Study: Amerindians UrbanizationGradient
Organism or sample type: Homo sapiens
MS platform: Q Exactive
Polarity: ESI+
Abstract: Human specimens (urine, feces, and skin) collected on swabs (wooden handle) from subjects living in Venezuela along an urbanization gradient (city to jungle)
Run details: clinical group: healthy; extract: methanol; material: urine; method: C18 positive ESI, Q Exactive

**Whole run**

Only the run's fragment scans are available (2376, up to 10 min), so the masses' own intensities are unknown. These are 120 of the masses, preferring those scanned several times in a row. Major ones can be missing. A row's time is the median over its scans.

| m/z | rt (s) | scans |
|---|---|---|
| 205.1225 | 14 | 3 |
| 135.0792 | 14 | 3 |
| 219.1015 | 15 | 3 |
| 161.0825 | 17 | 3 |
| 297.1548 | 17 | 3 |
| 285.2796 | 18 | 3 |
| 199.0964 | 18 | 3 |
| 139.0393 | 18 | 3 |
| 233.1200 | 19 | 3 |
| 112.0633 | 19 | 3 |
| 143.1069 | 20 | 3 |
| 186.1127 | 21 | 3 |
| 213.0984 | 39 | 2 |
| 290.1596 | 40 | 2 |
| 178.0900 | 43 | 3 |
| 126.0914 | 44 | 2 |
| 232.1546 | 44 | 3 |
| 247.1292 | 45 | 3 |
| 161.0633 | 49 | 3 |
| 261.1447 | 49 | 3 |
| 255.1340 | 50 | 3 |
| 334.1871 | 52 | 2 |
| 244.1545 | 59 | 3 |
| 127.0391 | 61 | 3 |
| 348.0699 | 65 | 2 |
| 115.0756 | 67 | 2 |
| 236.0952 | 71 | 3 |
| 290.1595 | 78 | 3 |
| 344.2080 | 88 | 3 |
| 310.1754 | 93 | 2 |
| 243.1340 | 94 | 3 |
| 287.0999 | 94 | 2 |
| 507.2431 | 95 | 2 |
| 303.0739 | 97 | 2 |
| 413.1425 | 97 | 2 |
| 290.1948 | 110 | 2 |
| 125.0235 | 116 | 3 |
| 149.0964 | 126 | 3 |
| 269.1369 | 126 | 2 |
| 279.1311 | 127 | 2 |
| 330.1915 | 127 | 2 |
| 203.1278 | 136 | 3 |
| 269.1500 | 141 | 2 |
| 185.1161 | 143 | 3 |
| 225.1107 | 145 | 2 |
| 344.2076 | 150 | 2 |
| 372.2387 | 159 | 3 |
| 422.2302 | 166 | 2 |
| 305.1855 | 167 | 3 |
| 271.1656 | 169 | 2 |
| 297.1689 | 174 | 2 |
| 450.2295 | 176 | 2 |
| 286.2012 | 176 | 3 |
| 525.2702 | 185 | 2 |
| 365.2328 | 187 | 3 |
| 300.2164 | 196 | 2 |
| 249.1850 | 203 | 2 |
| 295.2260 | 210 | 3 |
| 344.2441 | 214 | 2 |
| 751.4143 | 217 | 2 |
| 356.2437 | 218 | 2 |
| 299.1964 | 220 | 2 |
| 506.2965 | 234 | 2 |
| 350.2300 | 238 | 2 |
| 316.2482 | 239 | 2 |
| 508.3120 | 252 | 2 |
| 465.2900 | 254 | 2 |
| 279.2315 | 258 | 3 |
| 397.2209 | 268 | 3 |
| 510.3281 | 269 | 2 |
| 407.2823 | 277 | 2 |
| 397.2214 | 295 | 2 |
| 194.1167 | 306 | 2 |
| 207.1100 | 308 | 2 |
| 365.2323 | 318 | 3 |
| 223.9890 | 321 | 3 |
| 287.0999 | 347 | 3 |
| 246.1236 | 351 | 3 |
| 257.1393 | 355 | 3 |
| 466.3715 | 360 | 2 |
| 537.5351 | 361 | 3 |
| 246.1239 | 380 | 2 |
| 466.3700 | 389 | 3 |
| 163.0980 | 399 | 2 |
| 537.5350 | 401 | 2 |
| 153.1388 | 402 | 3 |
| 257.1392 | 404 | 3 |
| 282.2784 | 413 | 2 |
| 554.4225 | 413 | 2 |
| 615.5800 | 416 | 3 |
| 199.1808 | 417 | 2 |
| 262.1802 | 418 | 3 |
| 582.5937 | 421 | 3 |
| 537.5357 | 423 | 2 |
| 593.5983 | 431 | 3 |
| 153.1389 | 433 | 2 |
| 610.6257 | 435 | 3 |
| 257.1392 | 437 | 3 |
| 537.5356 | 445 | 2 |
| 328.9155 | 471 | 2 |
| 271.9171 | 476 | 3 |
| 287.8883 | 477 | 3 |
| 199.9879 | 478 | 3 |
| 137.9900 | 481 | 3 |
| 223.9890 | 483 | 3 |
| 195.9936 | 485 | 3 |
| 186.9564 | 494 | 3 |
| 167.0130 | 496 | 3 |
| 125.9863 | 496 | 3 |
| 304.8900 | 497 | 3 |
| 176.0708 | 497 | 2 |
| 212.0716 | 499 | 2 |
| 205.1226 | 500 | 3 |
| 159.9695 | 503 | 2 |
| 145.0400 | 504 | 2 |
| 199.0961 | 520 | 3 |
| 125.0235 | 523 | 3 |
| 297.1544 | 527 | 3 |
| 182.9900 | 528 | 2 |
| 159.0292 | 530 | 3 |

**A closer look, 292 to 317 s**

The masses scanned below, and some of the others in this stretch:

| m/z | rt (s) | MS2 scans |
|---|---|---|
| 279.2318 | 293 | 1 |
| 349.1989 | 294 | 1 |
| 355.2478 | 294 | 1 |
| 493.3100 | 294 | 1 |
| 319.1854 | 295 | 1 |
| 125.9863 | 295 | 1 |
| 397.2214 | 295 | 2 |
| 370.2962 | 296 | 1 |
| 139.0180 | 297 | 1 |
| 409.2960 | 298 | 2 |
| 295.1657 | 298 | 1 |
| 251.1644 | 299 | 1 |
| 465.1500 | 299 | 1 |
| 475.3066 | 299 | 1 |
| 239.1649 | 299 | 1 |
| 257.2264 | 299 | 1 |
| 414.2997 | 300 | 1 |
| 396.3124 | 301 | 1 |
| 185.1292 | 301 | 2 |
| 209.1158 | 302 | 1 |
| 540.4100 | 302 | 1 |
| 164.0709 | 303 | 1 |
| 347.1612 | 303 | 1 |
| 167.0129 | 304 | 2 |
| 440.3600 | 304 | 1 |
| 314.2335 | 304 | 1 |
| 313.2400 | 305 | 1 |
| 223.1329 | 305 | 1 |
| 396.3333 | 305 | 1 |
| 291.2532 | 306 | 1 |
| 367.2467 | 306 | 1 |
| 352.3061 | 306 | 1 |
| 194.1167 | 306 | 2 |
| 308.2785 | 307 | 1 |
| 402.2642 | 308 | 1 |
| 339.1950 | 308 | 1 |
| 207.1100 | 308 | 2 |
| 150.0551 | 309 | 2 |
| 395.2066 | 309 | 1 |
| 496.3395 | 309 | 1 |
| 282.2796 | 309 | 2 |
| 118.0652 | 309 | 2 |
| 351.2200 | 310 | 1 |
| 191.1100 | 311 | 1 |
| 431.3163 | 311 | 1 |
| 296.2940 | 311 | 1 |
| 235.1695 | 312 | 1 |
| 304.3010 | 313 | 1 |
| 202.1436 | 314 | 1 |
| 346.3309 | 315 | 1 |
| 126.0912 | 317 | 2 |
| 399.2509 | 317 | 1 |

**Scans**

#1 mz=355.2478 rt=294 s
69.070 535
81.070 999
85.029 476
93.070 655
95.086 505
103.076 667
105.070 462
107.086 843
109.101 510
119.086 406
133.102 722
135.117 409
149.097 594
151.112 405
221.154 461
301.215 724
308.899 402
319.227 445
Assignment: C20H35O5+; most likely C20H34O5 as [M+H]+. No structure assigned. (p = 0.77).
Fragment ions: 69.070 = C5H9+; 81.070 = C6H9+; 85.029 = C4H5O2+; 93.070 = C7H9+; 95.086 = C7H11+; 103.076 = C5H11O2+; 105.070 = C8H9+; 107.086 = C8H11+; 109.101 = C8H13+; 119.086 = C9H11+; 133.102 = C10H13+; 135.117 = C10H15+; 149.097 = C10H13O+; 151.112 = C10H15O+; 221.154 = C14H21O2+ (C6H14O3 lost); 301.215 = C20H29O2+ (3 H2O lost); 319.227 = C20H31O3+ (2 H2O lost)

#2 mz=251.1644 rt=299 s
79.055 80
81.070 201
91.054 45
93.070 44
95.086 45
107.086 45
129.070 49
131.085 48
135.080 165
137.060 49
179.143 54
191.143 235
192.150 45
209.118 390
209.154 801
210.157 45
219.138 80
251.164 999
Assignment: C15H23O3+; most likely C15H22O3 as [M+H]+. No structure assigned. (p = 0.75).
Fragment ions: 79.055 = C6H7+ (C9H16O3 lost); 81.070 = C6H9+ (C9H14O3 lost); 91.054 = C7H7+ (C8H16O3 lost); 93.070 = C7H9+ (C8H14O3 lost); 95.086 = C7H11+ (C8H12O3 lost); 107.086 = C8H11+ (C7H12O3 lost); 129.070 = C10H9+; 131.085 = C10H11+ (C5H12O3 lost); 135.080 = C9H11O+ (C6H12O2 lost); 137.060 = C8H9O2+ (C7H14O lost); 179.143 = C12H19O+ (C3H4O2 lost); 191.143 = C13H19O+ (C2H4O2 lost); 209.118 = C12H17O3+ (C3H6 lost); 209.154 = C13H21O2+ (C2H2O lost); 219.138 = C14H19O2+ (CH4O lost); 251.164 = C15H23O3+ precursor

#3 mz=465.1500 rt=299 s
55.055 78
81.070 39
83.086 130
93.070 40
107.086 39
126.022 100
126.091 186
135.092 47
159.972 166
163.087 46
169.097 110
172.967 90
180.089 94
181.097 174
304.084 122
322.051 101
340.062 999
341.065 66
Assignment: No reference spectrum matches. Formula: undetermined. Small ions: 83.086 C6H11+, 55.055 C4H7+.

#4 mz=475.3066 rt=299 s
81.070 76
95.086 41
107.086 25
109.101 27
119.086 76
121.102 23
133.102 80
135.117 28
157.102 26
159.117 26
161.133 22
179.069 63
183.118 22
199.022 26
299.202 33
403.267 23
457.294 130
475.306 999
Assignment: Best ion formula, uncertain: C28H43O6+. (p = 0.81).
Fragment ions: 81.070 = C6H9+; 95.086 = C7H11+; 107.086 = C8H11+; 109.101 = C8H13+; 119.086 = C9H11+; 121.102 = C9H13+; 133.102 = C10H13+; 135.117 = C10H15+; 157.102 = C12H13+; 159.117 = C12H15+; 161.133 = C12H17+; 299.202 = C20H27O2+ (C8H16O4 lost); 457.294 = C28H41O5+ (H2O lost); 475.306 = C28H43O6+ precursor

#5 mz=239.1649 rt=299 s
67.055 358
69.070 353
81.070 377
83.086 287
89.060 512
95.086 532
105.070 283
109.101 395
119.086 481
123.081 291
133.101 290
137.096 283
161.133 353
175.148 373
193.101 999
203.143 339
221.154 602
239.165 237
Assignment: Ion formula C14H23O3+; adduct and structure open. (p = 0.90).
Fragment ions: 67.055 = C5H7+ (C9H16O3 lost); 69.070 = C5H9+ (C9H14O3 lost); 81.070 = C6H9+ (C8H14O3 lost); 83.086 = C6H11+ (C8H12O3 lost); 95.086 = C7H11+ (C7H12O3 lost); 105.070 = C8H9+ (C6H14O3 lost); 109.101 = C8H13+ (C6H10O3 lost); 119.086 = C9H11+ (C5H12O3 lost); 123.081 = C8H11O+ (C6H12O2 lost); 133.101 = C10H13+ (C4H10O3 lost); 137.096 = C9H13O+ (C5H10O2 lost); 161.133 = C12H17+ (C2H6O3 lost); 175.148 = C13H19+ (CH2O2 + H2O lost); 203.143 = C14H19O+ (2 H2O lost); 221.154 = C14H21O2+ (H2O lost); 239.165 = C14H23O3+ precursor

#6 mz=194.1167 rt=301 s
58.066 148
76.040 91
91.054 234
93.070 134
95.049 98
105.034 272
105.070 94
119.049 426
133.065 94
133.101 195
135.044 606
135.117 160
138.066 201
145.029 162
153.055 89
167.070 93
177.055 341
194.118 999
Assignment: Best ion formula, uncertain: C11H16NO2+. (p = 0.57).
Fragment ions: 58.066 = C3H8N+ (C8H8O2 lost); 76.040 = C2H6NO2+ (C9H10 lost); 91.054 = C7H7+ (C4H9NO2 lost); 93.070 = C7H9+ (C4H7NO2 lost); 95.049 = C6H7O+ (C5H9NO lost); 105.034 = C7H5O+ (C4H11NO lost); 105.070 = C8H9+ (C3H7NO2 lost); 119.049 = C8H7O+ (C3H9NO lost); 133.065 = C9H9O+ (C2H7NO lost); 133.101 = C10H13+ (CH3NO2 lost); 135.044 = C8H7O2+ (C3H9N lost); 135.117 = C10H15+ (CHNO2 lost); 194.118 = C11H16NO2+ precursor

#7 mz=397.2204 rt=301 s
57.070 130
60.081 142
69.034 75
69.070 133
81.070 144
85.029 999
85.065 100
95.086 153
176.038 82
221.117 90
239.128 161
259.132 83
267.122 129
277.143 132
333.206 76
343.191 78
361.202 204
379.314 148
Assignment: C21H33O7+; most likely C21H32O7 as [M+H]+. No structure assigned. This scan alone may not settle the call. (p = 0.82).
Fragment ions: 57.070 = C4H9+; 69.034 = C4H5O+; 69.070 = C5H9+; 81.070 = C6H9+; 85.029 = C4H5O2+; 85.065 = C5H9O+; 95.086 = C7H11+; 221.117 = C13H17O3+ (C8H16O4 lost); 239.128 = C13H19O4+ (C8H14O3 lost); 267.122 = C14H19O5+ (C7H14O2 lost); 277.143 = C16H21O4+ (C5H12O3 lost); 333.206 = C20H29O4+ (CH2O2 + H2O lost); 343.191 = C21H27O4+ (3 H2O lost); 361.202 = C21H29O5+ (2 H2O lost)

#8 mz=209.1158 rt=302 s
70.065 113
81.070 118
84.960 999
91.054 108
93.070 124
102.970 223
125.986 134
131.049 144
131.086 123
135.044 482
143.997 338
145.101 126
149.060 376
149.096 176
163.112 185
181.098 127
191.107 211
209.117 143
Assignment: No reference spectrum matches. Formula: undetermined. Small ions: 163.112 C11H15O+, 149.096 C10H13O+, 145.101 C11H13+, 131.086 C10H11+, 93.070 C7H9+, 91.054 C7H7+, 81.070 C6H9+, 70.065 C4H8N+.

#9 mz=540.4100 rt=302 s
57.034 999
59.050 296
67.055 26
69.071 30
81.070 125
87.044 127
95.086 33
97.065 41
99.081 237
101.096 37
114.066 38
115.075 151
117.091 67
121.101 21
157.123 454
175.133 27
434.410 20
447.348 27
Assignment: C27H58NO9+; most likely C27H54O9 as [M+NH4]+. No structure assigned. (p = 0.89). Class: Organooxygen compounds.
Chance of each structure for C27H54O9 [M+NH4]+: C=CCOCC(C)OCC(C)OCC(C)OCC(C)OCC(C)OCC(C)OCC(C)OCC(C)O (in silico) 19%; C=CCOC(C)COC(C)COC(C)COC(C)COC(C)COC(C)COC(C)COC(C)CO (in silico) 3%; something else 78%
Fragment ions: 57.034 = C3H5O+; 59.050 = C3H7O+; 81.070 = C6H9+; 87.044 = C4H7O2+; 97.065 = C6H9O+; 99.081 = C6H11O+; 115.075 = C6H11O2+; 117.091 = C6H13O2+; 157.123 = C9H17O2+

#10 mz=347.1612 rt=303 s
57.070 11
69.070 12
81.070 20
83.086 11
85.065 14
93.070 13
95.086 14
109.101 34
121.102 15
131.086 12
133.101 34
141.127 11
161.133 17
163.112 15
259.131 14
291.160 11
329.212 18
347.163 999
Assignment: Best ion formula, uncertain: C21H24NaO3+. Another ion of the same compound would help confirm this. (p = 0.80).
Fragment ions: 57.070 = C4H9+; 69.070 = C5H9+; 81.070 = C6H9+; 83.086 = C6H11+; 85.065 = C5H9O+; 93.070 = C7H9+; 95.086 = C7H11+; 109.101 = C8H13+; 121.102 = C9H13+; 131.086 = C10H11+; 133.101 = C10H13+; 141.127 = C9H17O+; 161.133 = C12H17+ (C9H7NaO3 lost); 163.112 = C11H15O+ (C10H9NaO2 lost); 259.131 = C14H20NaO3+ (C7H4 lost); 347.163 = C21H24NaO3+ precursor

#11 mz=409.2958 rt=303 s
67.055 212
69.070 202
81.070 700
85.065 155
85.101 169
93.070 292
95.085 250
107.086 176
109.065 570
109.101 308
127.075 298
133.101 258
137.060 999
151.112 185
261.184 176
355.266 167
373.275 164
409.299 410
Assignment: C24H41O5+; most likely C24H40O5 as [M+H]+. No structure assigned. (p = 0.75).
Fragment ions: 67.055 = C5H7+; 69.070 = C5H9+; 81.070 = C6H9+; 85.065 = C5H9O+; 85.101 = C6H13+; 93.070 = C7H9+; 95.085 = C7H11+; 107.086 = C8H11+; 109.065 = C7H9O+; 109.101 = C8H13+; 127.075 = C7H11O2+; 133.101 = C10H13+; 137.060 = C8H9O2+; 151.112 = C10H15O+; 261.184 = C17H25O2+ (C7H16O3 lost); 355.266 = C24H35O2+ (3 H2O lost); 373.275 = C24H37O3+ (2 H2O lost); 409.299 = C24H41O5+ precursor

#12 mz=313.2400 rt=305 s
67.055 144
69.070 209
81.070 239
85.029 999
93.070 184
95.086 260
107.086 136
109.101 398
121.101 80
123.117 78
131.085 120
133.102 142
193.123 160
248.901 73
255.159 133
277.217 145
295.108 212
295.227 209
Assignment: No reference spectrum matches. Formula: undetermined. Small ions: 123.117 C9H15+, 121.101 C9H13+, 109.101 C8H13+, 107.086 C8H11+, 95.086 C7H11+, 93.070 C7H9+, 85.029 C4H5O2+, 81.070 C6H9+, 69.070 C5H9+, 67.055 C5H7+.

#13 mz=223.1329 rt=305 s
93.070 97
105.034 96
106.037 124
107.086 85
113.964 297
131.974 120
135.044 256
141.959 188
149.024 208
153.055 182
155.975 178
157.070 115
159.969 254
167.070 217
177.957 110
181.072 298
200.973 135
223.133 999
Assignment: Ion formula C13H19O3+; adduct and structure open. This scan alone may not settle the call. Some main peaks are unassigned, so the spectrum may be mixed.

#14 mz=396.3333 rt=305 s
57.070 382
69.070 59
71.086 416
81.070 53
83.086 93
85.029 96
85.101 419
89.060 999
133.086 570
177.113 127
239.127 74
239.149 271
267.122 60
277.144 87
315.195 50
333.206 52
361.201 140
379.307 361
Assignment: Tentatively 2-[2-[2-[2-(2-decoxyethoxy)ethoxy]ethoxy]ethoxy]ethanol, CCCCCCCCCCOCCOCCOCCOCCOCCO or a related isomer (C20H42O6, [M+NH4]+). (p = 0.50). Class: Organooxygen compounds.
Fragment ions: 57.070 = C4H9+; 69.070 = C5H9+; 71.086 = C5H11+; 81.070 = C6H9+; 83.086 = C6H11+; 85.029 = C4H5O2+; 85.101 = C6H13+; 89.060 = C4H9O2+; 133.086 = C6H13O3+; 177.113 = C8H17O4+; 239.149 = C10H23O6+ (C10H23N lost); 379.307 = C20H43O6+ (NH3 lost)

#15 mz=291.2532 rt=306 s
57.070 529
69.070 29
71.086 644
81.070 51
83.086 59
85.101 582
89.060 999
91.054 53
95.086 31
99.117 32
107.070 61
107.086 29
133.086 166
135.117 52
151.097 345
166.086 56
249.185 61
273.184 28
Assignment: [M+H]+ of C16H34O4; probably 2-[2-(2-decoxyethoxy)ethoxy]ethanol, CCCCCCCCCCOCCOCCOCCO or a near isomer. (p = 0.71). Class: Organooxygen compounds.
Fragment ions: 57.070 = C4H9+; 71.086 = C5H11+; 81.070 = C6H9+; 83.086 = C6H11+; 85.101 = C6H13+; 91.054 = C7H7+; 107.070 = C4H11O3+ (C12H24O lost); 135.117 = C10H15+; 151.097 = C6H15O4+ (C10H20 lost)

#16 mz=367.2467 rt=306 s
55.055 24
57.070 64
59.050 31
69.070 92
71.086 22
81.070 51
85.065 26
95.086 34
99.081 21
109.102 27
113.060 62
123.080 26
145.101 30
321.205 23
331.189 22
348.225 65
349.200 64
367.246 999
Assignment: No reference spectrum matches. Formula: undetermined. Losses from the precursor: C2H6O to 321.205. Small ions: 145.101 C11H13+, 109.102 C8H13+, 99.081 C6H11O+, 95.086 C7H11+, 85.065 C5H9O+, 81.070 C6H9+, 71.086 C5H11+, 69.070 C5H9+, 59.050 C3H7O+, 57.070 C4H9+, 55.055 C4H7+.

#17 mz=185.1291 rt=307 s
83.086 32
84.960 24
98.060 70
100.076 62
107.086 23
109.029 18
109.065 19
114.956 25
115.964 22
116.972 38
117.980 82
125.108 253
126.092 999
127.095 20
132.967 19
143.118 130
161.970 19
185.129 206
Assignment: C9H17N2O2+; most likely C9H16N2O2 as [M+H]+. No structure assigned. (p = 0.87).
Chance of each structure for C9H16N2O2 [M+H]+: N-[3-(2-oxopyrrolidin-1-yl)propyl]acetamide, CC(=O)NCCCN1CCCC1=O 43%; something else 57%
Fragment ions: 98.060 = C5H8NO+ (C4H9NO lost); 100.076 = C5H10NO+ (C4H7NO lost); 125.108 = C7H13N2+ (C2H4O2 lost); 126.092 = C7H12NO+ (C2H5NO lost); 143.118 = C7H15N2O+ (C2H2O lost); 185.129 = C9H17N2O2+ precursor

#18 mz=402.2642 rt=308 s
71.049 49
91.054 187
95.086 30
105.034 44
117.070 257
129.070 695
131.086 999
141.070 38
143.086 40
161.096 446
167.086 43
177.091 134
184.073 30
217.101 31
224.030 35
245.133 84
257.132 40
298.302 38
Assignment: Ion formula C24H36NO4+; adduct and structure open. This scan alone may not settle the call. (p = 0.95).
Fragment ions: 71.049 = C4H7O+; 91.054 = C7H7+; 105.034 = C7H5O+; 117.070 = C9H9+; 129.070 = C10H9+; 131.086 = C10H11+; 161.096 = C11H13O+; 167.086 = C13H11+; 177.091 = C11H13O2+

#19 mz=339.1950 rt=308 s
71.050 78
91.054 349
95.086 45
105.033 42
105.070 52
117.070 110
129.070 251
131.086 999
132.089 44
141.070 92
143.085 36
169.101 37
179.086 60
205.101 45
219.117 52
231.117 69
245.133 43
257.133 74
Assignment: C22H27O3+; most likely C22H26O3 as [M+H]+. No structure assigned. (p = 0.76).
Fragment ions: 71.050 = C4H7O+; 91.054 = C7H7+; 95.086 = C7H11+; 105.033 = C7H5O+; 105.070 = C8H9+; 117.070 = C9H9+; 129.070 = C10H9+; 131.086 = C10H11+; 141.070 = C11H9+ (C11H18O3 lost); 179.086 = C14H11+ (C8H16O3 lost); 205.101 = C16H13+ (C6H14O3 lost); 219.117 = C17H15+ (C5H12O3 lost); 245.133 = C19H17+; 257.133 = C20H17+

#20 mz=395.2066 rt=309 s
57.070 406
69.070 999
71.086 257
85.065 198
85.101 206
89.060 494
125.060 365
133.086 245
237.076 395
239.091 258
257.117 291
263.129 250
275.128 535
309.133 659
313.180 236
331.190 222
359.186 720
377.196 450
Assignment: Tentatively CCC(C)C(=O)C1=C(O)C(O)(CC=C(C)C)C(O)(C(=O)C=CC(C)(C)O)C1=O or a related isomer (C21H30O7, [M+H]+). (p = 0.50). Class: Prenol lipids.
Fragment ions: 57.070 = C4H9+; 69.070 = C5H9+; 71.086 = C5H11+; 85.065 = C5H9O+; 85.101 = C6H13+; 89.060 = C4H9O2+; 125.060 = C7H9O2+; 133.086 = C6H13O3+; 237.076 = C12H13O5+ (C9H18O2 lost); 239.091 = C12H15O5+ (C9H16O2 lost); 263.129 = C15H19O4+ (C6H12O3 lost); 275.128 = C16H19O4+ (C5H12O3 lost); 309.133 = C16H21O6+ (C5H10O lost); 313.180 = C20H25O3+; 331.190 = C20H27O4+ (CH2O2 + H2O lost); 359.186 = C21H27O5+ (2 H2O lost); 377.196 = C21H29O6+ (H2O lost)

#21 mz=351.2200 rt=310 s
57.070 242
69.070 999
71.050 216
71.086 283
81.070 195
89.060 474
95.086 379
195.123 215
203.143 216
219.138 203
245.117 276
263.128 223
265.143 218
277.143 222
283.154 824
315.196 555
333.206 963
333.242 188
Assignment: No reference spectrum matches. Formula: undetermined. Small ions: 95.086 C7H11+, 89.060 C4H9O2+, 81.070 C6H9+, 71.086 C5H11+, 71.050 C4H7O+, 69.070 C5H9+, 57.070 C4H9+.

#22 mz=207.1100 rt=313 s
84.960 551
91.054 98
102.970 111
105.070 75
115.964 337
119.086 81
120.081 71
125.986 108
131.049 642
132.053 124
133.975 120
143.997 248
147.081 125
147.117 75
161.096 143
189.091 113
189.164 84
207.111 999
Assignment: Best ion formula, uncertain: C9H16N2NaO2+. Another ion of the same compound would help confirm this. Some main peaks are unassigned, so the spectrum may be mixed.

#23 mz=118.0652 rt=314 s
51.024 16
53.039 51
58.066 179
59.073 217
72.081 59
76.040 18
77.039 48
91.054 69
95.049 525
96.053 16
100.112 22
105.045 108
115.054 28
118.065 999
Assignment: Ion formula C8H8N+; adduct and structure open.

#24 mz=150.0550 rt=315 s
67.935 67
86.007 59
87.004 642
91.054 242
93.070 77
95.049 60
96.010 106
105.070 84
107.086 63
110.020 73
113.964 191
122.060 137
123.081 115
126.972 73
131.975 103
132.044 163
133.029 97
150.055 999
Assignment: Ion formula C8H8NO2+; adduct and structure open.

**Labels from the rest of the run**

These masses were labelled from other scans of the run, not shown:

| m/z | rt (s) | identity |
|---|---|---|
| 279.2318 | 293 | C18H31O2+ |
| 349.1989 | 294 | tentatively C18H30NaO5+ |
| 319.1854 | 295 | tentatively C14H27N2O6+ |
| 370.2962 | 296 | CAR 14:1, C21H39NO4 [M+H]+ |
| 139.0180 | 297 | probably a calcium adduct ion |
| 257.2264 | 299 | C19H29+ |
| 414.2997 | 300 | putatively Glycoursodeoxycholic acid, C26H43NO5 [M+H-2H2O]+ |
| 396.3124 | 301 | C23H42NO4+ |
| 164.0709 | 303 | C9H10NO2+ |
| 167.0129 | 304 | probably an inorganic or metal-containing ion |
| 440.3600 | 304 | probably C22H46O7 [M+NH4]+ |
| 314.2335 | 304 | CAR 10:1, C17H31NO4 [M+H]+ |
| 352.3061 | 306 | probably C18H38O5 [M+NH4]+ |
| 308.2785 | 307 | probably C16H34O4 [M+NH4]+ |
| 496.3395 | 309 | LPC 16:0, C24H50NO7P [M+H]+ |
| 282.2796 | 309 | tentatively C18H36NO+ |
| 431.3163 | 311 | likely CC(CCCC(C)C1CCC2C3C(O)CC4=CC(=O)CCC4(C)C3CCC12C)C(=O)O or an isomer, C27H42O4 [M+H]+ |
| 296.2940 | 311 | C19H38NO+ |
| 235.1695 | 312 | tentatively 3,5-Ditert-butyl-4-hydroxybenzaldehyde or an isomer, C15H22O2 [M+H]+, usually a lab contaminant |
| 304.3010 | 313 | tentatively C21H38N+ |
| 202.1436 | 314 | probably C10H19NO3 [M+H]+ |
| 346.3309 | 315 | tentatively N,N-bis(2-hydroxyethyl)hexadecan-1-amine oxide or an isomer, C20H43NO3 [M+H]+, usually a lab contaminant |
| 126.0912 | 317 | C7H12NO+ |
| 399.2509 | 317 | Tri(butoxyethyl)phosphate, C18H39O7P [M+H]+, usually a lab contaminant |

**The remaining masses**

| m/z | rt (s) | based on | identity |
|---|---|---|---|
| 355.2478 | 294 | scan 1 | probably C20H34O5 [M+H]+ |
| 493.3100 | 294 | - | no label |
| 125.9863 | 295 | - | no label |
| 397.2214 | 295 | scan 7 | probably C21H32O7 [M+H]+ |
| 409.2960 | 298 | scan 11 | probably C24H40O5 [M+H]+ |
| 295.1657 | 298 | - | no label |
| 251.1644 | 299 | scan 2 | probably C15H22O3 [M+H]+ |
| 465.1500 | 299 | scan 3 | no label |
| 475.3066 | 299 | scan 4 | tentatively C28H43O6+ |
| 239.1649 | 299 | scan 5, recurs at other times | C14H23O3+ (perhaps background, or a peak's tail) |
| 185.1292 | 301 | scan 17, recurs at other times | probably C9H16N2O2 [M+H]+ (perhaps background, or a peak's tail) |
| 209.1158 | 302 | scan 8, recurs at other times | no label (perhaps background, or a peak's tail) |
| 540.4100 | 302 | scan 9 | probably C27H54O9 [M+NH4]+ |
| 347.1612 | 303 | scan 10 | tentatively C21H24NaO3+ |
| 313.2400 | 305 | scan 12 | no label |
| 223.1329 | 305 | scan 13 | probably C13H19O3+ (the spectrum may be mixed) |
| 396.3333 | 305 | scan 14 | tentatively 2-[2-[2-[2-(2-decoxyethoxy)ethoxy]ethoxy]ethoxy]ethanol or an isomer, C20H42O6 [M+NH4]+, usually a lab contaminant |
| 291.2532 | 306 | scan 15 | likely 2-[2-(2-decoxyethoxy)ethoxy]ethanol or an isomer, C16H34O4 [M+H]+, usually a lab contaminant |
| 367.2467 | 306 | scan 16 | no label |
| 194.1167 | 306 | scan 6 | tentatively C11H16NO2+ |
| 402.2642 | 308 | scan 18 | probably C24H36NO4+ |
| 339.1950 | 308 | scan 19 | probably C22H26O3 [M+H]+ |
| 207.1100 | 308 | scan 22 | tentatively C9H16N2NaO2+ (the spectrum may be mixed) |
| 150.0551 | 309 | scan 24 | probably C8H8NO2+ |
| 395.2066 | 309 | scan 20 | tentatively CCC(C)C(=O)C1=C(O)C(O)(CC=C(C)C)C(O)(C(=O)C=CC(C)(C)O)C1=O or an isomer, C21H30O7 [M+H]+ |
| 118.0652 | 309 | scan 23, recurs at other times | probably C8H8N+ (perhaps background, or a peak's tail) |
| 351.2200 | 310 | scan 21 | no label |
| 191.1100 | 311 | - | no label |